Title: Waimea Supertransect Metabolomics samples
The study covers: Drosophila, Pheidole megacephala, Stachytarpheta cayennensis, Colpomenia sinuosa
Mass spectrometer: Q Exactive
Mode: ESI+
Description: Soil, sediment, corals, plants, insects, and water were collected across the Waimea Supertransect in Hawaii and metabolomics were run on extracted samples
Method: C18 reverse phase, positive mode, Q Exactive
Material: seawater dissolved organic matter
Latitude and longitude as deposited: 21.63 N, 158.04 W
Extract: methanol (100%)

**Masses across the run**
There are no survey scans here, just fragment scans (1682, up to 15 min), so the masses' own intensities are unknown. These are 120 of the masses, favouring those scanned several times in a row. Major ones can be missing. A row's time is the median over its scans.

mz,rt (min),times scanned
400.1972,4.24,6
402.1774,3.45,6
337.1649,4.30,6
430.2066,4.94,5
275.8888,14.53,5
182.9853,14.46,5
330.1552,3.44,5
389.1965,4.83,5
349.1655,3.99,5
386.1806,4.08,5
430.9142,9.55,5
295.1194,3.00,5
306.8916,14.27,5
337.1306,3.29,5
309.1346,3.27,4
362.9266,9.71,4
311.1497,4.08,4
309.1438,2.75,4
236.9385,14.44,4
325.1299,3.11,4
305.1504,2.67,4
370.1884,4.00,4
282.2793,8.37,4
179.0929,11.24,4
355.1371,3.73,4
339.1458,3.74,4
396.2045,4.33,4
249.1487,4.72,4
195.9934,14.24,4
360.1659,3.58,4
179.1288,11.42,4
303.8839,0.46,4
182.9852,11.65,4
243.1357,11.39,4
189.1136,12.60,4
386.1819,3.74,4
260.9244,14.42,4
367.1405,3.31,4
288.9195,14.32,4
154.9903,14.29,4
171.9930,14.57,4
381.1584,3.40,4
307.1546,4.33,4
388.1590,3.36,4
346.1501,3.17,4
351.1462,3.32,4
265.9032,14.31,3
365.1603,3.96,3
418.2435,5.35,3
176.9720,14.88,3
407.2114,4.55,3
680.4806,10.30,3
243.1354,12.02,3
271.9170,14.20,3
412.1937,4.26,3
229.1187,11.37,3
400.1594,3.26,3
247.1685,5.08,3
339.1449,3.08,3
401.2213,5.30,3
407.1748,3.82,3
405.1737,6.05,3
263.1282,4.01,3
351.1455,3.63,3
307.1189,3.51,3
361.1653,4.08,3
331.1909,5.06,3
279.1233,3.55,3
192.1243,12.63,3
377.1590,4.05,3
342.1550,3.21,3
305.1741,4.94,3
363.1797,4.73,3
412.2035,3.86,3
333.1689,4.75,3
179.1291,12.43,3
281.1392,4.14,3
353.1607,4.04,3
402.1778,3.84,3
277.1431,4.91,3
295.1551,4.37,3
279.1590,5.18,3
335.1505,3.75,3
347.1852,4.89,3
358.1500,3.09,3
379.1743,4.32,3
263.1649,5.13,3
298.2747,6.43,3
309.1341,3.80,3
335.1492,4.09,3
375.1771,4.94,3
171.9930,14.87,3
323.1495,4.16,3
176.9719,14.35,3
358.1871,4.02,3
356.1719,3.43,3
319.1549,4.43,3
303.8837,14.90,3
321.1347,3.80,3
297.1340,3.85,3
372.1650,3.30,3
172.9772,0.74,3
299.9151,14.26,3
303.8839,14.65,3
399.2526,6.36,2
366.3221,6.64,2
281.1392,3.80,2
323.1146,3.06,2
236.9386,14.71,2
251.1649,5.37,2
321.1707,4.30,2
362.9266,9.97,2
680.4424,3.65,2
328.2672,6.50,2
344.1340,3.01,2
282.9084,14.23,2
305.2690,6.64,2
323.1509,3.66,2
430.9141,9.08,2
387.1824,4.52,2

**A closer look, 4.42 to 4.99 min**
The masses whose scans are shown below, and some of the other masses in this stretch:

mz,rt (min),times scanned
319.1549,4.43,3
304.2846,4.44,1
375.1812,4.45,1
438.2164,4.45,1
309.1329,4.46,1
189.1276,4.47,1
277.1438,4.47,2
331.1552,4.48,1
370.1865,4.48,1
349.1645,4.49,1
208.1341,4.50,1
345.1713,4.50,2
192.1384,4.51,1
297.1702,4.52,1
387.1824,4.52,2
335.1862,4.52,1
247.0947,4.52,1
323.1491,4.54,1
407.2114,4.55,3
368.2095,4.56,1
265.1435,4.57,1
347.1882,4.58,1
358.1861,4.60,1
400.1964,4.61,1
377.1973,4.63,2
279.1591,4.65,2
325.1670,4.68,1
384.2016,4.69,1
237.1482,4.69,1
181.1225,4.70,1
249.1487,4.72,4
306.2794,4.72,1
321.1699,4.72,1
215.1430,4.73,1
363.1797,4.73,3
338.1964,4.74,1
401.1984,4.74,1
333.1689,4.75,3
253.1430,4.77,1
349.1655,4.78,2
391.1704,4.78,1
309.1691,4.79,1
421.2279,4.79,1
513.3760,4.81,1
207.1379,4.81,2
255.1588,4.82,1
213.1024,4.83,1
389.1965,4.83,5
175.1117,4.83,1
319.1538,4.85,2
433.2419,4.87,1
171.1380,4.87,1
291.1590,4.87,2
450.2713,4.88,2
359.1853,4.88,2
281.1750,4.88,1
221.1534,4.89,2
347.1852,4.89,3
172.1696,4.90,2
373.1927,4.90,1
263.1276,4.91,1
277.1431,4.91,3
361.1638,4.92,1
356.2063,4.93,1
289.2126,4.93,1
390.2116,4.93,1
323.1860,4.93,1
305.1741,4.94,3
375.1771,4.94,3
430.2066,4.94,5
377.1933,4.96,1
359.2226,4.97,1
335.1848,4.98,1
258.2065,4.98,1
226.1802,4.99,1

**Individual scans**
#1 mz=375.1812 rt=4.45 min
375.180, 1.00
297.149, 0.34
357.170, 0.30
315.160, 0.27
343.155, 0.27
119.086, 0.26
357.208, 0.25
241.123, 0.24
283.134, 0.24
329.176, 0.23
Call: The ion is C21H27O6+.
Peaks: 375.180: C21H27O6+ precursor; 357.170: C21H25O5+ loss of H2O; 343.155: C20H23O5+ loss of CH4O; 329.176: C20H25O4+ loss of CH2O2; 315.160: C19H23O4+ loss of C2H4O2; 297.149: C19H21O3+ loss of C2H6O3; 283.134: C18H19O3+ loss of C3H8O3; 241.123: C16H17O2+; 119.086: C9H11+

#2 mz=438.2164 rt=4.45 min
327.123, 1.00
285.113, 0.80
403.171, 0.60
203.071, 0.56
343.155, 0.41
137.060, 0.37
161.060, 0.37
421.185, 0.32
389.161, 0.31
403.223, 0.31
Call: No confident formula. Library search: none.

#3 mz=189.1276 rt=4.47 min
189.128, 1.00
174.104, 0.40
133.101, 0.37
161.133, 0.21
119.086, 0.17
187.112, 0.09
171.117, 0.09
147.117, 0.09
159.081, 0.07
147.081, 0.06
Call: The ion is C13H17O+.
Peaks: 189.128: C13H17O+ precursor; 174.104: C12H14O+•; 171.117: C13H15+ loss of H2O; 161.133: C12H17+ loss of CO; 159.081: C11H11O+ loss of C2H6; 147.117: C11H15+ loss of C2H2O; 147.081: C10H11O+ loss of C3H6; 133.101: C10H13+ loss of C3H4O; 119.086: C9H11+ loss of C4H6O

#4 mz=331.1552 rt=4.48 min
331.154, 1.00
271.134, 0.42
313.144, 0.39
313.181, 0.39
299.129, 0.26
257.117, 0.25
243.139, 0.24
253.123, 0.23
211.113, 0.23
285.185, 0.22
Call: The ion is C19H23O5+.
Peaks: 331.154: C19H23O5+ precursor; 313.144: C19H21O4+ loss of H2O; 299.129: C18H19O4+ loss of CH4O; 271.134: C17H19O3+ loss of C2H4O2; 257.117: C16H17O3+ loss of C3H6O2; 253.123: C17H17O2+ loss of C2H6O3; 243.139: C16H19O2+ loss of C3H4O3; 211.113: C15H15O+

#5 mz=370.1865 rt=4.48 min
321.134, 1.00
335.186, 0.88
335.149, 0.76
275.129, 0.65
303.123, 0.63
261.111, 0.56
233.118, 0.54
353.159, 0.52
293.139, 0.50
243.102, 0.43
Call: Likely formula C18H24O7 ([M+NH4]+, ion C18H28NO7+).
Peaks: 353.159: C18H25O7+ loss of NH3; 335.149: C18H23O6+ loss of H2O + NH3; 321.134: C17H21O6+; 303.123: C17H19O5+; 293.139: C16H21O5+ loss of C2H7NO2; 275.129: C16H19O4+; 243.102: C15H15O3+; 233.118: C14H17O3+

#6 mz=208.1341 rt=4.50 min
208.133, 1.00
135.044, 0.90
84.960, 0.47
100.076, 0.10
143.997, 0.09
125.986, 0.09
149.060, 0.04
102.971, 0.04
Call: The ion is C12H18NO2+. Likely class: Benzene and substituted derivatives.
Peaks: 208.133: C12H18NO2+ precursor; 149.060: C9H9O2+ loss of C3H9N; 135.044: C8H7O2+ loss of C4H11N; 100.076: C5H10NO+

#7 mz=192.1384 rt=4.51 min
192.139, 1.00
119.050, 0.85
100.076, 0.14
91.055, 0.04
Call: Best structure, with high confidence: DEET, CCN(CC)C(=O)c1cccc(C)c1 (C12H17NO, [M+H]+). Likely class: Benzene and substituted derivatives.
Chance of each structure for C12H17NO [M+H]+: 0.94 DEET, CCN(CC)C(=O)c1cccc(C)c1; 0.06 not listed
Peaks: 192.139: C12H18NO+ precursor; 119.050: C8H7O+ loss of C4H11N; 100.076: C5H10NO+ loss of C7H8; 91.055: C7H7+

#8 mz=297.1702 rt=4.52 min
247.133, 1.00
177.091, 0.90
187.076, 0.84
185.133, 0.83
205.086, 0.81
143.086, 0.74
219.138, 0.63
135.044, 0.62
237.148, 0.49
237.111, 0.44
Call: The ion is C16H25O5+.
Peaks: 247.133: C15H19O3+; 237.148: C14H21O3+ loss of C2H4O2; 219.138: C14H19O2+ loss of C2H6O3; 185.133: C14H17+; 177.091: C11H13O2+; 143.086: C11H11+; 135.044: C8H7O2+

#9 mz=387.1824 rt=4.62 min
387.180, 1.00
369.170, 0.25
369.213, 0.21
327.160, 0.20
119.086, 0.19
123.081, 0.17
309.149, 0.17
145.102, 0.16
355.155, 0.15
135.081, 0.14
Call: Best ion formula, uncertain: C22H27O6+. This scan alone may not settle the call.
Peaks: 387.180: C22H27O6+ precursor; 369.170: C22H25O5+ loss of H2O; 355.155: C21H23O5+ loss of CH4O; 327.160: C20H23O4+ loss of C2H4O2; 309.149: C20H21O3+ loss of C2H6O3; 145.102: C11H13+; 135.081: C9H11O+; 123.081: C8H11O+; 119.086: C9H11+

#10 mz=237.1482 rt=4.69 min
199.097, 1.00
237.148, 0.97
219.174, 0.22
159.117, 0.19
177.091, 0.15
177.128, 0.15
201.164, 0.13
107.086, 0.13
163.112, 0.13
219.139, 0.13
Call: Best ion formula, uncertain: C14H21O3+.
Peaks: 237.148: C14H21O3+ precursor; 219.139: C14H19O2+ loss of H2O; 177.128: C12H17O+ loss of C2H4O2; 177.091: C11H13O2+ loss of C3H8O; 163.112: C11H15O+ loss of C3H6O2; 159.117: C12H15+ loss of C2H6O3; 107.086: C8H11+

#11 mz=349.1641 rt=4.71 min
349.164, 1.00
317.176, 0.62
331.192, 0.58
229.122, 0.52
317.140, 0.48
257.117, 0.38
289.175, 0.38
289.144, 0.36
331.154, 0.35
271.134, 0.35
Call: Probably not a sample metabolite as such: calcium adduct ion, CaC14H31NO4S+.

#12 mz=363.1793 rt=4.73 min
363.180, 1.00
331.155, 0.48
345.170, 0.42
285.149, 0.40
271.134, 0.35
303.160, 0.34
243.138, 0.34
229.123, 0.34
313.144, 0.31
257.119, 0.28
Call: Likely formula C20H26O6 ([M+H]+, ion C20H27O6+).
Peaks: 363.180: C20H27O6+ precursor; 345.170: C20H25O5+ loss of H2O; 331.155: C19H23O5+ loss of CH4O; 313.144: C19H21O4+; 303.160: C18H23O4+ loss of C2H4O2; 285.149: C18H21O3+ loss of C2H6O3; 271.134: C17H19O3+ loss of C3H8O3; 257.119: C16H17O3+; 243.138: C16H19O2+; 229.123: C15H17O2+

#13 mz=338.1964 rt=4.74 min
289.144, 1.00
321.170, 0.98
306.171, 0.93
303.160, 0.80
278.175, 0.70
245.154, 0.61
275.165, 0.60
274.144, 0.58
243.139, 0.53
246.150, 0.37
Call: The ion is C18H28NO5+.
Peaks: 321.170: C18H25O5+ loss of NH3; 306.171: C17H24NO4+ loss of CH4O; 303.160: C18H23O4+ loss of H2O + NH3; 289.144: C17H21O4+; 278.175: C16H24NO3+ loss of C2H4O2; 275.165: C17H23O3+ loss of CH5NO2; 274.144: C16H20NO3+; 246.150: C15H20NO2+ loss of C3H8O3; 245.154: C16H21O2+ loss of C2H7NO3; 243.139: C16H19O2+

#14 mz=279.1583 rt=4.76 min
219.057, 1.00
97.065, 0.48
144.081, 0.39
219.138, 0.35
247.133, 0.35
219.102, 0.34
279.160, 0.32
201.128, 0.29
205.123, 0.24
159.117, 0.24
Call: The ion is C16H23O4+. This scan alone may not settle the call.
Peaks: 279.160: C16H23O4+ precursor; 247.133: C15H19O3+ loss of CH4O; 219.138: C14H19O2+ loss of C2H4O2; 219.102: C13H15O3+ loss of C3H8O; 205.123: C13H17O2+ loss of C3H6O2; 201.128: C14H17O+ loss of C2H6O3; 159.117: C12H15+; 97.065: C6H9O+

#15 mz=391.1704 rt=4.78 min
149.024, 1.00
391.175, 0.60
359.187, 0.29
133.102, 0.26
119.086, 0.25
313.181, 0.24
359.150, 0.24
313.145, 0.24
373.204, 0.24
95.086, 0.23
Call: Fragments with one fitting formula: 133.102 C10H13+, 119.086 C9H11+, 95.086 C7H11+. No confident formula. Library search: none.

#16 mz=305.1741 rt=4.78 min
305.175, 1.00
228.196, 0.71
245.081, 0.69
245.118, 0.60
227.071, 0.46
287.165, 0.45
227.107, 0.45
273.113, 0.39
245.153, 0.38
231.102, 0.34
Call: The ion is C18H25O4+.
Peaks: 305.175: C18H25O4+ precursor; 287.165: C18H23O3+ loss of H2O; 245.118: C15H17O3+ loss of C3H8O; 231.102: C14H15O3+ loss of C4H10O; 227.107: C15H15O2+

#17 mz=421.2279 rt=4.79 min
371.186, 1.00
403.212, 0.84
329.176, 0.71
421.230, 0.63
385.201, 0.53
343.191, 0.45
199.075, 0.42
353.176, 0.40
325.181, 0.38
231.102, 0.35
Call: No confident formula. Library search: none.

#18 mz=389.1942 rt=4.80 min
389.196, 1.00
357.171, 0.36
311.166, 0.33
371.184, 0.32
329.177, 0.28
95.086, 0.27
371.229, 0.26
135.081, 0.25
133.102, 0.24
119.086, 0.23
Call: Likely formula C22H28O6 ([M+H]+, ion C22H29O6+).
Chance of each structure for C22H28O6 [M+H]+: 0.16 Quassin, COC1=CC(C)C2CC3OC(=O)CC4C(C)=C(OC)C(=O)C(C2(C)C1=O)C34C; 0.84 not listed
Peaks: 389.196: C22H29O6+ precursor; 357.171: C21H25O5+ loss of CH4O; 329.177: C20H25O4+ loss of C2H4O2; 311.166: C20H23O3+ loss of C2H6O3; 135.081: C9H11O+; 133.102: C10H13+; 119.086: C9H11+; 95.086: C7H11+

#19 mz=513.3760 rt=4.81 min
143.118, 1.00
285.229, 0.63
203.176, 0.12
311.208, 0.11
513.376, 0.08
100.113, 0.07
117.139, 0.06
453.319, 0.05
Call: Best ion formula, uncertain: C25H49N6O5+. Another ion of the same compound would help confirm this.
Peaks: 513.376: C25H49N6O5+ precursor; 453.319: C22H41N6O4+ loss of C3H8O; 311.208: C15H27N4O3+; 285.229: C14H29N4O2+; 203.176: C10H23N2O2+; 143.118: C7H15N2O+; 117.139: C6H17N2+; 100.113: C6H14N+

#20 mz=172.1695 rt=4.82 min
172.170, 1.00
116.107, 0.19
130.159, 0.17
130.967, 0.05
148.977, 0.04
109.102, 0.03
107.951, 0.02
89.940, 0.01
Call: Likely formula C10H21NO ([M+H]+, ion C10H22NO+). Likely class: Carboxylic acids and derivatives.
Chance of each structure for C10H21NO [M+H]+: 0.17 N,N-Dibutylacetamide, CCCCN(CCCC)C(C)=O; 0.83 not listed
Peaks: 172.170: C10H22NO+ precursor; 130.159: C8H20N+ loss of C2H2O; 116.107: C6H14NO+ loss of C4H8; 109.102: C8H13+

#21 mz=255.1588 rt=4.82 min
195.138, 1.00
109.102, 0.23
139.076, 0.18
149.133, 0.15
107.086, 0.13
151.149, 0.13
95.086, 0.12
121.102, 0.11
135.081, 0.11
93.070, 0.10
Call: Best ion formula, uncertain: C12H24NaO4+.
Peaks: 195.138: C12H19O2+; 151.149: C11H19+; 149.133: C11H17+; 139.076: C8H11O2+; 135.081: C9H11O+; 121.102: C9H13+; 109.102: C8H13+; 107.086: C8H11+; 95.086: C7H11+; 93.070: C7H9+

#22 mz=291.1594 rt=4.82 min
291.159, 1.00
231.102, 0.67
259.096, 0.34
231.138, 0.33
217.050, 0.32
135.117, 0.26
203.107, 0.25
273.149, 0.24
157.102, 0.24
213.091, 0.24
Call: The ion is C17H23O4+.
Peaks: 291.159: C17H23O4+ precursor; 273.149: C17H21O3+ loss of H2O; 231.138: C15H19O2+ loss of C2H4O2; 231.102: C14H15O3+ loss of C3H8O; 213.091: C14H13O2+; 203.107: C13H15O2+ loss of C4H8O2; 157.102: C12H13+; 135.117: C10H15+

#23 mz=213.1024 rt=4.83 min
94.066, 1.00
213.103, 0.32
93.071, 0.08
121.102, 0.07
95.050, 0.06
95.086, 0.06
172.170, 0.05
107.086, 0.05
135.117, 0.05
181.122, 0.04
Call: Best structure, with high confidence: 1,3-Diphenylurea, O=C(Nc1ccccc1)Nc1ccccc1 (C13H12N2O, [M+H]+).
Chance of each structure for C13H12N2O [M+H]+: 0.95 1,3-Diphenylurea, O=C(Nc1ccccc1)Nc1ccccc1; 0.05 not listed
Peaks: 213.103: C13H13N2O+ precursor; 95.050: C6H7O+; 94.066: C6H8N+; 93.071: C7H9+

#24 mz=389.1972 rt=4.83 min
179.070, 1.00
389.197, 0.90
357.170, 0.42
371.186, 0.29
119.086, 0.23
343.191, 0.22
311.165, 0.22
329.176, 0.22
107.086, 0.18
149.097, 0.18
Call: The ion is C22H29O6+.
Peaks: 389.197: C22H29O6+ precursor; 371.186: C22H27O5+ loss of H2O; 357.170: C21H25O5+ loss of CH4O; 343.191: C21H27O4+ loss of CH2O2; 329.176: C20H25O4+ loss of C2H4O2; 311.165: C20H23O3+ loss of C2H6O3; 179.070: C10H11O3+; 149.097: C10H13O+; 119.086: C9H11+; 107.086: C8H11+

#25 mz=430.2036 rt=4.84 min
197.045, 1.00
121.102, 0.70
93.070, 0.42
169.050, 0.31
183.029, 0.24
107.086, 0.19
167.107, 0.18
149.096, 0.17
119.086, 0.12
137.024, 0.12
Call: Fragments with one fitting formula: 121.102 C9H13+, 119.086 C9H11+, 107.086 C8H11+, 93.070 C7H9+. No confident formula. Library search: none.

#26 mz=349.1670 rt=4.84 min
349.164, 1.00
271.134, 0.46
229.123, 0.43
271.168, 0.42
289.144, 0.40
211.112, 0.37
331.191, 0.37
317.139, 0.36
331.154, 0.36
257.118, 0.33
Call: The ion is C19H25O6+.
Peaks: 349.164: C19H25O6+ precursor; 331.154: C19H23O5+ loss of H2O; 317.139: C18H21O5+ loss of CH4O; 289.144: C17H21O4+ loss of C2H4O2; 271.134: C17H19O3+ loss of C2H6O3; 257.118: C16H17O3+ loss of C3H8O3; 229.123: C15H17O2+; 211.112: C15H15O+

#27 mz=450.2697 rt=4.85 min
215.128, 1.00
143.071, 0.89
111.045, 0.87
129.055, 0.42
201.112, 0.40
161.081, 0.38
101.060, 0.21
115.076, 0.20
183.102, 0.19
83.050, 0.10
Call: Likely formula C21H36O9 ([M+NH4]+, ion C21H40NO9+).
Peaks: 215.128: C11H19O4+; 201.112: C10H17O4+; 183.102: C10H15O3+; 161.081: C7H13O4+; 143.071: C7H11O3+; 129.055: C6H9O3+; 115.076: C6H11O2+; 111.045: C6H7O2+; 101.060: C5H9O2+; 83.050: C5H7O+

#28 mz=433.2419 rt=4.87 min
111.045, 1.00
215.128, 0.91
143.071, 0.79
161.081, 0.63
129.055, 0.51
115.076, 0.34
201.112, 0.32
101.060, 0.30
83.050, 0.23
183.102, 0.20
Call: Comes out with scan 27, and together they fit one molecule, C21H36O9, as [M+NH4]+ there and [M+H]+ here. The ion is then C21H37O9+.
Peaks: 215.128: C11H19O4+; 201.112: C10H17O4+; 183.102: C10H15O3+; 161.081: C7H13O4+; 143.071: C7H11O3+; 129.055: C6H9O3+; 115.076: C6H11O2+; 111.045: C6H7O2+; 101.060: C5H9O2+; 83.050: C5H7O+

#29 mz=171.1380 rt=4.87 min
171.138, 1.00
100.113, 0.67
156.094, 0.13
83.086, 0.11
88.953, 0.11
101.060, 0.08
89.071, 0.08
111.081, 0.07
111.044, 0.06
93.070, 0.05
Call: Likely formula C10H18O2 ([M+H]+, ion C10H19O2+).

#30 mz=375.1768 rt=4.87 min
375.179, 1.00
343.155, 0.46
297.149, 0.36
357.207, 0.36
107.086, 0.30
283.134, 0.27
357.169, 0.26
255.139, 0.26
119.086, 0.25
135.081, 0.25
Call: Best ion formula, uncertain: C19H28NaO6+. This scan alone may not settle the call.
Peaks: 375.179: C19H28NaO6+ precursor; 357.169: C19H26NaO5+ loss of H2O; 343.155: C18H24NaO5+ loss of CH4O; 283.134: C18H19O3+; 255.139: C17H19O2+; 135.081: C9H11O+; 119.086: C9H11+; 107.086: C8H11+

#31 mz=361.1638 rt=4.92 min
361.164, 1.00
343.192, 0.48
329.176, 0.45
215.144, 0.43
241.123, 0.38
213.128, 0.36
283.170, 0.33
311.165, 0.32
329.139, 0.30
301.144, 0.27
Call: The ion is C20H25O6+.
Peaks: 361.164: C20H25O6+ precursor; 329.139: C19H21O5+ loss of CH4O; 301.144: C18H21O4+ loss of C2H4O2; 283.170: C19H23O2+ loss of CH2O4; 241.123: C16H17O2+; 215.144: C15H19O+; 213.128: C15H17O+

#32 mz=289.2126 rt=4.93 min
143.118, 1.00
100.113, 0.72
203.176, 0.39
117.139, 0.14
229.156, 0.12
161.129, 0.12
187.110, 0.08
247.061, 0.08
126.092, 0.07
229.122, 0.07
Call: Likely formula C14H28N2O4 ([M+H]+, ion C14H29N2O4+).
Chance of each structure for C14H28N2O4 [M+H]+: 0.18 CC(C)OC(=O)NCCCCCCNC(=O)OC(C)C; 0.82 not listed
Peaks: 229.156: C11H21N2O3+ loss of C3H8O; 203.176: C10H23N2O2+ loss of C4H6O2; 187.110: C8H15N2O3+; 161.129: C7H17N2O2+; 143.118: C7H15N2O+; 126.092: C7H12NO+; 117.139: C6H17N2+; 100.113: C6H14N+

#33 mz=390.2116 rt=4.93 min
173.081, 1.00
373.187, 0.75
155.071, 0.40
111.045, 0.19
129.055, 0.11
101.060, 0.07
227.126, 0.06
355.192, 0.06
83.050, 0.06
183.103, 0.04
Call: Likely formula C18H28O8 ([M+NH4]+, ion C18H32NO8+).
Chance of each structure for C18H28O8 [M+NH4]+: 0.11 O=C1CCCCC(=O)OCCOC(=O)CCCCC(=O)OCCCCO1 (in silico); 0.89 not listed
Peaks: 373.187: C18H29O8+ loss of NH3; 183.103: C10H15O3+; 173.081: C8H13O4+; 155.071: C8H11O3+; 129.055: C6H9O3+; 111.045: C6H7O2+; 101.060: C5H9O2+; 83.050: C5H7O+

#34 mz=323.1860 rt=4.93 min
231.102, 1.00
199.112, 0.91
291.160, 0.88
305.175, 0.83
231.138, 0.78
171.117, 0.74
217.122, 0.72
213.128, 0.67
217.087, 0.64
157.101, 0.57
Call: Best ion formula, uncertain: C18H27O5+.
Peaks: 305.175: C18H25O4+ loss of H2O; 291.160: C17H23O4+ loss of CH4O; 231.138: C15H19O2+ loss of C3H8O3; 217.122: C14H17O2+; 213.128: C15H17O+; 171.117: C13H15+; 157.101: C12H13+

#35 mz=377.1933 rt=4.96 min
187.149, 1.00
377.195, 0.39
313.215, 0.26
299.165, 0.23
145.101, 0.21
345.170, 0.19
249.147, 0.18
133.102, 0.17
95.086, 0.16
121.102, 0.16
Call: Best ion formula, uncertain: C19H30NaO6+. This scan alone may not settle the call.
Peaks: 377.195: C19H30NaO6+ precursor; 345.170: C18H26NaO5+ loss of CH4O; 299.165: C19H23O3+; 249.147: C13H22NaO3+; 187.149: C14H19+; 145.101: C11H13+; 133.102: C10H13+; 121.102: C9H13+; 95.086: C7H11+

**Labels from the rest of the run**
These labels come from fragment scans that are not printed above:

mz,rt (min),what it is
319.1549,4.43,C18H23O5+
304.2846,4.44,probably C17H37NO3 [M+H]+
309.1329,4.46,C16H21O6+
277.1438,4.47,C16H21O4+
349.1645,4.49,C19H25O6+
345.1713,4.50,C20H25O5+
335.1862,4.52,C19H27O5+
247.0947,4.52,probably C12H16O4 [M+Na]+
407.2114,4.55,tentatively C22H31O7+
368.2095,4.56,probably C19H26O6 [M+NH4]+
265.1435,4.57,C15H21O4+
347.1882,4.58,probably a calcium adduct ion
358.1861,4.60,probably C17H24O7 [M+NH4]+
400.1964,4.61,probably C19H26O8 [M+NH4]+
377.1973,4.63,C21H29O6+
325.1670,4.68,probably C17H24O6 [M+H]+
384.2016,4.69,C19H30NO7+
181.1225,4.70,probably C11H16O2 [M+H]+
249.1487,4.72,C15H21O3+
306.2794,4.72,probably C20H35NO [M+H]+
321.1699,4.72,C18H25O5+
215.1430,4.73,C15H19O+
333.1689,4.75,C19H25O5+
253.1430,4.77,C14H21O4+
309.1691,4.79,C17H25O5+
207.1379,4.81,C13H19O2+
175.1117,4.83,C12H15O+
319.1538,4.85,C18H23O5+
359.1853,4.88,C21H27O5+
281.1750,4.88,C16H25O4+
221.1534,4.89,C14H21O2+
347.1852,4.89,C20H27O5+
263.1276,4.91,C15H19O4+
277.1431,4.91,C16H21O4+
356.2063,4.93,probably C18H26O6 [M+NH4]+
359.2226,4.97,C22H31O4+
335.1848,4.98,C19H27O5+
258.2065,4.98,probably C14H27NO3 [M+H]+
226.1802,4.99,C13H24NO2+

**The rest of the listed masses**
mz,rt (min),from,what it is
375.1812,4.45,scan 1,C21H27O6+
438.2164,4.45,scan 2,unknown
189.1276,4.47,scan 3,C13H17O+
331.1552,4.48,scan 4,C19H23O5+
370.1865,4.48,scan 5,probably C18H24O7 [M+NH4]+
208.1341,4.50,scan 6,C12H18NO2+
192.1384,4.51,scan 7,"DEET, C12H17NO [M+H]+"
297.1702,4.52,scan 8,C16H25O5+
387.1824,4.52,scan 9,tentatively C22H27O6+
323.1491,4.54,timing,probably [M+H-H2O]+ of the molecule that gives 358.1861 (C17H24O7)
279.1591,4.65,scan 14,probably C16H23O4+
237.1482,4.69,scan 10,tentatively C14H21O3+
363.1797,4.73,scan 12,probably C20H26O6 [M+H]+
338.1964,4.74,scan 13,C18H28NO5+
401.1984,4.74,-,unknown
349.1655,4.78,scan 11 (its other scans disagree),probably a calcium adduct ion
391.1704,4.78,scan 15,unknown
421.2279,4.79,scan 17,unknown
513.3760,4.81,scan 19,tentatively C25H49N6O5+
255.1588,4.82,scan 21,tentatively C12H24NaO4+
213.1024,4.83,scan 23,"1,3-Diphenylurea, C13H12N2O [M+H]+, usually a lab contaminant"
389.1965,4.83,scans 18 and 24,probably C22H28O6 [M+H]+
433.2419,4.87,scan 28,probably C21H36O9 [M+H]+
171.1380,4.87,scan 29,probably C10H18O2 [M+H]+
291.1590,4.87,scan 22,C17H23O4+
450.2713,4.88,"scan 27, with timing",probably [M+NH4]+ of the molecule that gives 433.2419 (C21H36O9)
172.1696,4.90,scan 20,probably C10H21NO [M+H]+
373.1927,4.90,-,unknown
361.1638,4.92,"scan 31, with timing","C20H25O6+, though it may just be [M+Na]+ of the molecule that gives 356.2063 (C18H26O6)"
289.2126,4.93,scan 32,probably C14H28N2O4 [M+H]+
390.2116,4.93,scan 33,probably C18H28O8 [M+NH4]+
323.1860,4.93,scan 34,tentatively C18H27O5+
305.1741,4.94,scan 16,C18H25O4+
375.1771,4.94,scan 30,tentatively C19H28NaO6+
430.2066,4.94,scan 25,unknown
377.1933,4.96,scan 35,tentatively C19H30NaO6+

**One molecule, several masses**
- At 4.60 min, 2 masses probably come from one molecule, C17H24O7: 358.1861 [M+NH4]+ and 323.1491 [M+H-H2O]+.
- At 4.87 min, 2 masses probably come from one molecule, C21H36O9: 433.2419 [M+H]+ and 450.2713 [M+NH4]+.